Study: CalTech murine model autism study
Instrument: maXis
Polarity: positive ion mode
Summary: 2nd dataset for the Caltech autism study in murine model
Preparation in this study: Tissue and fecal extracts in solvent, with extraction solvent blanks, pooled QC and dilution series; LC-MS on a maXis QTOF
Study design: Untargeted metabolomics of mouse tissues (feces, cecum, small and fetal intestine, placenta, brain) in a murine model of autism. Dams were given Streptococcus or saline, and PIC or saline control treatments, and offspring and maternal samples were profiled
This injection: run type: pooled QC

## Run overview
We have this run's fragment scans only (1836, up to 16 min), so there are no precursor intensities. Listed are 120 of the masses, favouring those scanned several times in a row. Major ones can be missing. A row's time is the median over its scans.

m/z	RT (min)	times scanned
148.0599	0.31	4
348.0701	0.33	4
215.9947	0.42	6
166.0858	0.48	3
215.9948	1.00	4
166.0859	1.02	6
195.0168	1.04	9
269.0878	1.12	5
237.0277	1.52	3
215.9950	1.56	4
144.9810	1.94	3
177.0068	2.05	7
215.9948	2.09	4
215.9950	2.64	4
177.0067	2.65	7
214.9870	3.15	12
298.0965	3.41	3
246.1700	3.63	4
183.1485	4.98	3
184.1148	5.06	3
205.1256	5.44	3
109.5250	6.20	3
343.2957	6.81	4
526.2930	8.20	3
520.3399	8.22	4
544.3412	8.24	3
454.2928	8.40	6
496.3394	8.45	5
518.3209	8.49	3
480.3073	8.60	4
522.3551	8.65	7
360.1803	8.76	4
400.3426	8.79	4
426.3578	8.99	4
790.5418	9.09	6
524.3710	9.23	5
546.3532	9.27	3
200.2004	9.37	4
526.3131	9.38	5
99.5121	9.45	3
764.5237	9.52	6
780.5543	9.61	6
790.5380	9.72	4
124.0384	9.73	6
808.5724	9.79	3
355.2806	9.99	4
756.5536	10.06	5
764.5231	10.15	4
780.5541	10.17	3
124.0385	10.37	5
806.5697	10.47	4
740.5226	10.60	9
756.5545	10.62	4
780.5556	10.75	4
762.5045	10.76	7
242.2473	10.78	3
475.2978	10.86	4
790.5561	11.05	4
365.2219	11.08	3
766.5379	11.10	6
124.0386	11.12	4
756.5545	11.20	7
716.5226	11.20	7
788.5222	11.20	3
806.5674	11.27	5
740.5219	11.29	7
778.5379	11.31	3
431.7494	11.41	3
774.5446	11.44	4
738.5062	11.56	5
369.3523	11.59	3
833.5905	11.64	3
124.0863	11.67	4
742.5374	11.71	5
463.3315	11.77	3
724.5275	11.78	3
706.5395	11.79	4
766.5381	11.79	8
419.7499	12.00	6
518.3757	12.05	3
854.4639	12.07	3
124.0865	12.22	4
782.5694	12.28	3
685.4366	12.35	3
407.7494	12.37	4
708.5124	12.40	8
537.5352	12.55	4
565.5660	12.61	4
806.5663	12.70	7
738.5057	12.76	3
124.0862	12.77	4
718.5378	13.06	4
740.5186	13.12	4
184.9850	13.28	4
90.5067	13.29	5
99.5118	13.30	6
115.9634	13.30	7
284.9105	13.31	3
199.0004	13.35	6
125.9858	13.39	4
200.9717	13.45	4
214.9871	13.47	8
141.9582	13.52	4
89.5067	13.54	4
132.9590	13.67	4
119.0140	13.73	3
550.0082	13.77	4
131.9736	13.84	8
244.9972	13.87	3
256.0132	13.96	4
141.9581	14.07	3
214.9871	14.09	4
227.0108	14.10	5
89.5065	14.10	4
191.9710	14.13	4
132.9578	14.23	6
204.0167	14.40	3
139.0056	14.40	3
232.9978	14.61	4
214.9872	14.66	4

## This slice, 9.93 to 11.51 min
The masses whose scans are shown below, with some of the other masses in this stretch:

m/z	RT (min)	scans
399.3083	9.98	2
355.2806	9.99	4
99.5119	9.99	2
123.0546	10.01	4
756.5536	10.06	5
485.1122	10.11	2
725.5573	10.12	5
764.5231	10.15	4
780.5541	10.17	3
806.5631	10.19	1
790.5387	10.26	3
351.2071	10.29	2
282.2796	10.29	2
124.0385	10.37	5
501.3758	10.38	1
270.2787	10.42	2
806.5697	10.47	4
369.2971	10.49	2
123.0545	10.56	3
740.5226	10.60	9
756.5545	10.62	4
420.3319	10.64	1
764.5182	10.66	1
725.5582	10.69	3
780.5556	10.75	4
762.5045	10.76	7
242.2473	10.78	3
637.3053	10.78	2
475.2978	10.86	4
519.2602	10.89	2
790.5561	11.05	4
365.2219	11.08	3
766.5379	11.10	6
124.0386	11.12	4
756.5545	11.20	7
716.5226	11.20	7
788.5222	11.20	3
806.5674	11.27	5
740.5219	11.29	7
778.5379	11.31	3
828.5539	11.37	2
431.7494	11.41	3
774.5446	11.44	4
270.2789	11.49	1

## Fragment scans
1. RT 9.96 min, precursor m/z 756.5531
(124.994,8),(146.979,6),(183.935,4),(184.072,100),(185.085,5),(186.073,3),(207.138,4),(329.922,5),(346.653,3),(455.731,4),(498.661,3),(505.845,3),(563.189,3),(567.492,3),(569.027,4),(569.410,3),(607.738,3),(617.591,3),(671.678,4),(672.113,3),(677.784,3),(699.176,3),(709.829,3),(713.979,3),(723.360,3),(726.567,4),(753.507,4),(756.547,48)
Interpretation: Likely the lipid PC 34:3 (C42H78NO8P, [M+H]+).

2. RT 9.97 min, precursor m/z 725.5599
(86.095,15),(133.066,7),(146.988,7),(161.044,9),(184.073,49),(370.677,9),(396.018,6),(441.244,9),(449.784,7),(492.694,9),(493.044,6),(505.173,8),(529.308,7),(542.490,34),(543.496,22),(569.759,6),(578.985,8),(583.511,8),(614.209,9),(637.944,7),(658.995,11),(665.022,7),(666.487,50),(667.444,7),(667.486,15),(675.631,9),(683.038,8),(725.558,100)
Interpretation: Neutral losses: C3H9N to 666.487. Likely the lipid SM 36:4;O2 (C41H77N2O6P, [M+H]+).

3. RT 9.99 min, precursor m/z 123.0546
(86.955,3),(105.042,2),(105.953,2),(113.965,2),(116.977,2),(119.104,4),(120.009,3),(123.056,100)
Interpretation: The ion is C6H7N2O+. A better scan would help confirm this.

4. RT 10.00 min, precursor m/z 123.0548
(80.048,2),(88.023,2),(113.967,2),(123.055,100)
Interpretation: Ion formula probably C6H7N2O+.

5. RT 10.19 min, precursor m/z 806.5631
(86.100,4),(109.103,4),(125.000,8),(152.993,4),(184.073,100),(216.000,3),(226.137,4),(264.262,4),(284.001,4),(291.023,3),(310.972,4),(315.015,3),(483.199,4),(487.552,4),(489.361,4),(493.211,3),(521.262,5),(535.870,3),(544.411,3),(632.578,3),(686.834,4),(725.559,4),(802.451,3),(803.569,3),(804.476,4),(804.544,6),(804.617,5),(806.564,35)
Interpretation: Assigned ions: 184.073 C5H15NO4P+, 125.000 C2H6O4P+. Ion formula probably C46H81NO8P+.

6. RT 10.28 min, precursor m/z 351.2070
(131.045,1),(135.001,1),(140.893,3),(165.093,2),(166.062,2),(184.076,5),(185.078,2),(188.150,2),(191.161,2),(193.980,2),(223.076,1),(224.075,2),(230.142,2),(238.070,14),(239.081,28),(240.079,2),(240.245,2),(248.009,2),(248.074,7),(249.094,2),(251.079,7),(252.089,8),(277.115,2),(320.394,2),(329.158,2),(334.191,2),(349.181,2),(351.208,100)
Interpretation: Likely formula C22H26N2O2 ([M+H]+, ion C22H27N2O2+).
Candidates for C22H26N2O2 [M+H]+, with the chance of each: 1,5-bis(butylamino)anthracene-9,10-dione, CCCCNc1cccc2c1C(=O)c1cccc(NCCCC)c1C2=O: 4%; 1,4-Bis(butylamino)anthracene-9,10-dione, CCCCNc1ccc(NCCCC)c2c1C(=O)c1ccccc1C2=O: 4%; 1-amino-4-(octylamino)anthracene-9,10-dione, CCCCCCCCNc1ccc(N)c2c1C(=O)c1ccccc1C2=O: 3%; other: 89%

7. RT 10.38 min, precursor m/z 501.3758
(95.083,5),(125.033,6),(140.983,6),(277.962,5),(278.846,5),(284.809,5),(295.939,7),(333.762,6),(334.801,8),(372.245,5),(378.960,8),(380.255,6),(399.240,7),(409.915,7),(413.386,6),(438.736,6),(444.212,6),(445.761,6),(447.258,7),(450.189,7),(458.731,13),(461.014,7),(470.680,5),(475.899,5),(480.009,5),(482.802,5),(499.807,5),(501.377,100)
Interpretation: Ion formula probably C26H54NaO7+. Another ion of the same compound would help confirm this.

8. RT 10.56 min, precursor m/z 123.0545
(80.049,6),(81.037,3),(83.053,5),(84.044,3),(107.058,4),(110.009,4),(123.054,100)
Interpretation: Neutral losses: HNCO to 80.049. [M+H]+ of C6H6N2O; best candidate, uncertain: Nicotinamide, NC(=O)c1cccnc1.

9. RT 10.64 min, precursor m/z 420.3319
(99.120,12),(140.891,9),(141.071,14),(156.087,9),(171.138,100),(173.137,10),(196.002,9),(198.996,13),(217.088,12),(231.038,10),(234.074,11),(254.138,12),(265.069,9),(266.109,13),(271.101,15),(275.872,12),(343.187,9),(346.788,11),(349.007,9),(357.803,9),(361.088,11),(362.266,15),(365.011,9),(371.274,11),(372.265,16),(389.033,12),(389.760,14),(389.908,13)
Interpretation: [M+NH4]+ of C22H42O6; a weak lead is Triethylene glycol bis(2-ethylhexanoate), CCCCC(CC)C(=O)OCCOCCOCCOC(=O)C(CC)CCCC or something close to it. Much of the strong signal is not assigned to this ion.

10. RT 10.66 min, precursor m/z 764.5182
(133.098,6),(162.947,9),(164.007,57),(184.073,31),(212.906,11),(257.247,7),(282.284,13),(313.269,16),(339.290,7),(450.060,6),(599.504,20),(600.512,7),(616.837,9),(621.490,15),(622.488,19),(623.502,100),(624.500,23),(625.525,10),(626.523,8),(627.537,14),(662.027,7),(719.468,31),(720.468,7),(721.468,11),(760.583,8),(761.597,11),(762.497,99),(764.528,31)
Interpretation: Neutral losses: C2H8NO4P to 623.502. Ion formula probably C43H75NO8P+.

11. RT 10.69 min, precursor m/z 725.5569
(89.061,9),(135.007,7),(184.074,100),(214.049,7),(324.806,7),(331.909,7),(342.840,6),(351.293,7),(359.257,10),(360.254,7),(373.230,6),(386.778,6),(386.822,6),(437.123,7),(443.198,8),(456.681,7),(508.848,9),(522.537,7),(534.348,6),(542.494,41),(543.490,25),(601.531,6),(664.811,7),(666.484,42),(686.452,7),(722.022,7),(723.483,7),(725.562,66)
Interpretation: Neutral losses: C3H9N to 666.484. Ion formula probably C41H78N2O6P+.

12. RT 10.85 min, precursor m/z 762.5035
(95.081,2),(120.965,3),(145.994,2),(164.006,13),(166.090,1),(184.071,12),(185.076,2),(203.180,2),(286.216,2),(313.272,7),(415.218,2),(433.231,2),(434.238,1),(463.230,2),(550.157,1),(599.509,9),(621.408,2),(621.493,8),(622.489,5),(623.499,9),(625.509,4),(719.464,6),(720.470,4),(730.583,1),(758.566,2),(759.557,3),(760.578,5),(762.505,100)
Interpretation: Ion formula probably C41H74NNaO8P+. Class: Glycerophospholipids.

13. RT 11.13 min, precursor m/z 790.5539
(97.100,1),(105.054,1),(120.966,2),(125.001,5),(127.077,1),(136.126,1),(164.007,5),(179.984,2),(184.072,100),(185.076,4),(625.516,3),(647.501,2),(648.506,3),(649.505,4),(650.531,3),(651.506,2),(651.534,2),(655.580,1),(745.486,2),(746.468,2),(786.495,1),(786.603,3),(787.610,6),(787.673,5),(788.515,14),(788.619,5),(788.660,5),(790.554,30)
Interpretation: Likely formula C42H80NO10P ([M+H]+, ion C42H81NO10P+). Class: Glycerophospholipids.

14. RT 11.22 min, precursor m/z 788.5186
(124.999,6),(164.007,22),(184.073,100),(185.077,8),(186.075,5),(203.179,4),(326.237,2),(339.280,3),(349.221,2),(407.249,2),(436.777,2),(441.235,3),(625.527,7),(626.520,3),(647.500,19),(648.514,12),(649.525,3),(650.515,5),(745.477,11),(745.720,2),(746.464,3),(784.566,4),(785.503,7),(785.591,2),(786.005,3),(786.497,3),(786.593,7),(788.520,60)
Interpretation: Neutral losses: C2H8NO4P to 647.500. Assigned ions: 745.477 C41H71NaO8P+, 625.527 C38H74O4P+, 164.007 C2H8NNaO4P+. Ion formula probably C43H76NNaO8P+.

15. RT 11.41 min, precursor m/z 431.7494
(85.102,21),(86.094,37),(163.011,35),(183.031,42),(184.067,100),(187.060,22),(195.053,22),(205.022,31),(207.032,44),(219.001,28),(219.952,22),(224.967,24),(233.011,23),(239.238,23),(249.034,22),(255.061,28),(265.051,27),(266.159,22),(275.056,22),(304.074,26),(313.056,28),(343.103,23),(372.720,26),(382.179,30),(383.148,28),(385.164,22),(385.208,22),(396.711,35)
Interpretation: Neutral losses: H2O + NH3 to 396.711.

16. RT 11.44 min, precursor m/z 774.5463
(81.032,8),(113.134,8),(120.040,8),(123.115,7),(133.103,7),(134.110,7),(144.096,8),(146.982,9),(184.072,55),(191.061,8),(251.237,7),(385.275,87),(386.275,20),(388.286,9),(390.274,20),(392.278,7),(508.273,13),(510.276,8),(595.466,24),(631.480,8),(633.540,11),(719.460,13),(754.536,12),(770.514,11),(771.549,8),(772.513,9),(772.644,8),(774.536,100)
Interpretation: Ion formula probably C45H77NO7P+. Class: Glycerophospholipids.

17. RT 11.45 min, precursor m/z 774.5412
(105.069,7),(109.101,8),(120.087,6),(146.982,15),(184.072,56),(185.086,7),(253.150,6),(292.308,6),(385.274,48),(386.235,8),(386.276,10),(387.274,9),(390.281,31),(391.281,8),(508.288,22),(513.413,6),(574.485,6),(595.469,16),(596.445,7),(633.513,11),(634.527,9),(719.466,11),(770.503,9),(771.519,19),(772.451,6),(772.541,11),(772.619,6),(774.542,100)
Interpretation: Assigned ions: 386.235 C23H32NO4+, 184.072 C5H15NO4P+. The ion is C45H77NO7P+.

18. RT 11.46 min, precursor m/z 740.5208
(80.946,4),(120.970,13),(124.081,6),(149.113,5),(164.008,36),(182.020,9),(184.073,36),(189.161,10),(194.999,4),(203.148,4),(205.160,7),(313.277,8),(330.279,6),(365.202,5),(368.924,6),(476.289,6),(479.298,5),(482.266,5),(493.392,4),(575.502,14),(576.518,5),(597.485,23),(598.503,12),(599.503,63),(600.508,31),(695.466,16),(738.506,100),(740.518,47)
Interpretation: Neutral losses: C2H7N to 695.466, C2H8NO4P to 599.503. Ion formula probably C41H75NO8P+. Class: Glycerophospholipids.

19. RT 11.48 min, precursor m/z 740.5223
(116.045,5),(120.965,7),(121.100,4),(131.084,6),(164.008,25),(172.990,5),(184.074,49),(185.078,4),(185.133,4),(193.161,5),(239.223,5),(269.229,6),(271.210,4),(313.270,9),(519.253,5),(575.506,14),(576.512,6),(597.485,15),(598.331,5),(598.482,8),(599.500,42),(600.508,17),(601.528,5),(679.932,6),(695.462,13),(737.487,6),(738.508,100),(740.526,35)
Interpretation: Neutral losses: C2H7N to 695.462, C2H8NO4P to 599.500. Peaks explained: 695.462 C39H68O8P+, 600.508 C35H71NO4P+, 599.500 C39H67O4+. Ion formula probably C41H75NO8P+. Class: Glycerophospholipids.

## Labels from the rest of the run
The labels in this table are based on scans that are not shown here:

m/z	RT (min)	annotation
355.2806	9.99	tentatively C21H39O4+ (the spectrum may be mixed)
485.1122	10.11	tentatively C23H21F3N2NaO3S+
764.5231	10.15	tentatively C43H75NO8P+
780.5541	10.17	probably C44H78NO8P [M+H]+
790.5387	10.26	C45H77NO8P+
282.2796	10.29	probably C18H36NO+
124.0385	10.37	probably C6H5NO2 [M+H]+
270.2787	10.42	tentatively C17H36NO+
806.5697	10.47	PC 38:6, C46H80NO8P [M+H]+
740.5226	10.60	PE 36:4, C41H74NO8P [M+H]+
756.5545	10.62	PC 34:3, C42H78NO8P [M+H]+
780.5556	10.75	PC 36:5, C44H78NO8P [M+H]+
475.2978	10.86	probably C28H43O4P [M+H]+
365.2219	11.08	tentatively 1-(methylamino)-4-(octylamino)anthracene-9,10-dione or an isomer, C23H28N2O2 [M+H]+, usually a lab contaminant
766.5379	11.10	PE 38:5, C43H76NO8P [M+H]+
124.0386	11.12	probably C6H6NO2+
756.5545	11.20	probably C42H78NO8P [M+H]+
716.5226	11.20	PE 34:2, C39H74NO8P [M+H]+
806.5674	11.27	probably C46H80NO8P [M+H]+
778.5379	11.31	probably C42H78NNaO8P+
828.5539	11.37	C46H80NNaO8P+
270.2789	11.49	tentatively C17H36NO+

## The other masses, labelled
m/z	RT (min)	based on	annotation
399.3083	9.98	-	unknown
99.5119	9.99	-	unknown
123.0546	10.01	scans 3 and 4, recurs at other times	probably C6H7N2O+ (perhaps background, or a peak's tail)
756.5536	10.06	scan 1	likely PC 34:3, C42H78NO8P [M+H]+
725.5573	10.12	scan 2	likely SM 36:4;O2, C41H77N2O6P [M+H]+
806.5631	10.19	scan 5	tentatively C46H81NO8P+
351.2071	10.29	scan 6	probably C22H26N2O2 [M+H]+
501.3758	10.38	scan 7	tentatively C26H54NaO7+
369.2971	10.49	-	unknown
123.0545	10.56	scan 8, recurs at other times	tentatively Nicotinamide, C6H6N2O [M+H]+ (perhaps background, or a peak's tail)
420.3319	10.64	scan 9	tentatively Triethylene glycol bis(2-ethylhexanoate) or an isomer, C22H42O6 [M+NH4]+ (the spectrum may be mixed), usually a lab contaminant
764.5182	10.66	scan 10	tentatively C43H75NO8P+
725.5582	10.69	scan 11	tentatively C41H78N2O6P+
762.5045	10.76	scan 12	tentatively C41H74NNaO8P+
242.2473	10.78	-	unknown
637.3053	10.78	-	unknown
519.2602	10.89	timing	probably [M+2Na-H]+ of the molecule that gives 475.2978 (C28H43O4P)
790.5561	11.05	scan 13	probably C42H80NO10P [M+H]+
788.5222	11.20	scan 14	tentatively C43H76NNaO8P+
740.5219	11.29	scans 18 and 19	tentatively C41H75NO8P+
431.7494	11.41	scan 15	unknown
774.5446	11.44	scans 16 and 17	tentatively C45H77NO7P+

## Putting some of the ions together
- At 10.86 min, 2 masses probably come from one molecule, C28H43O4P: 475.2978 [M+H]+ and 519.2602 [M+2Na-H]+.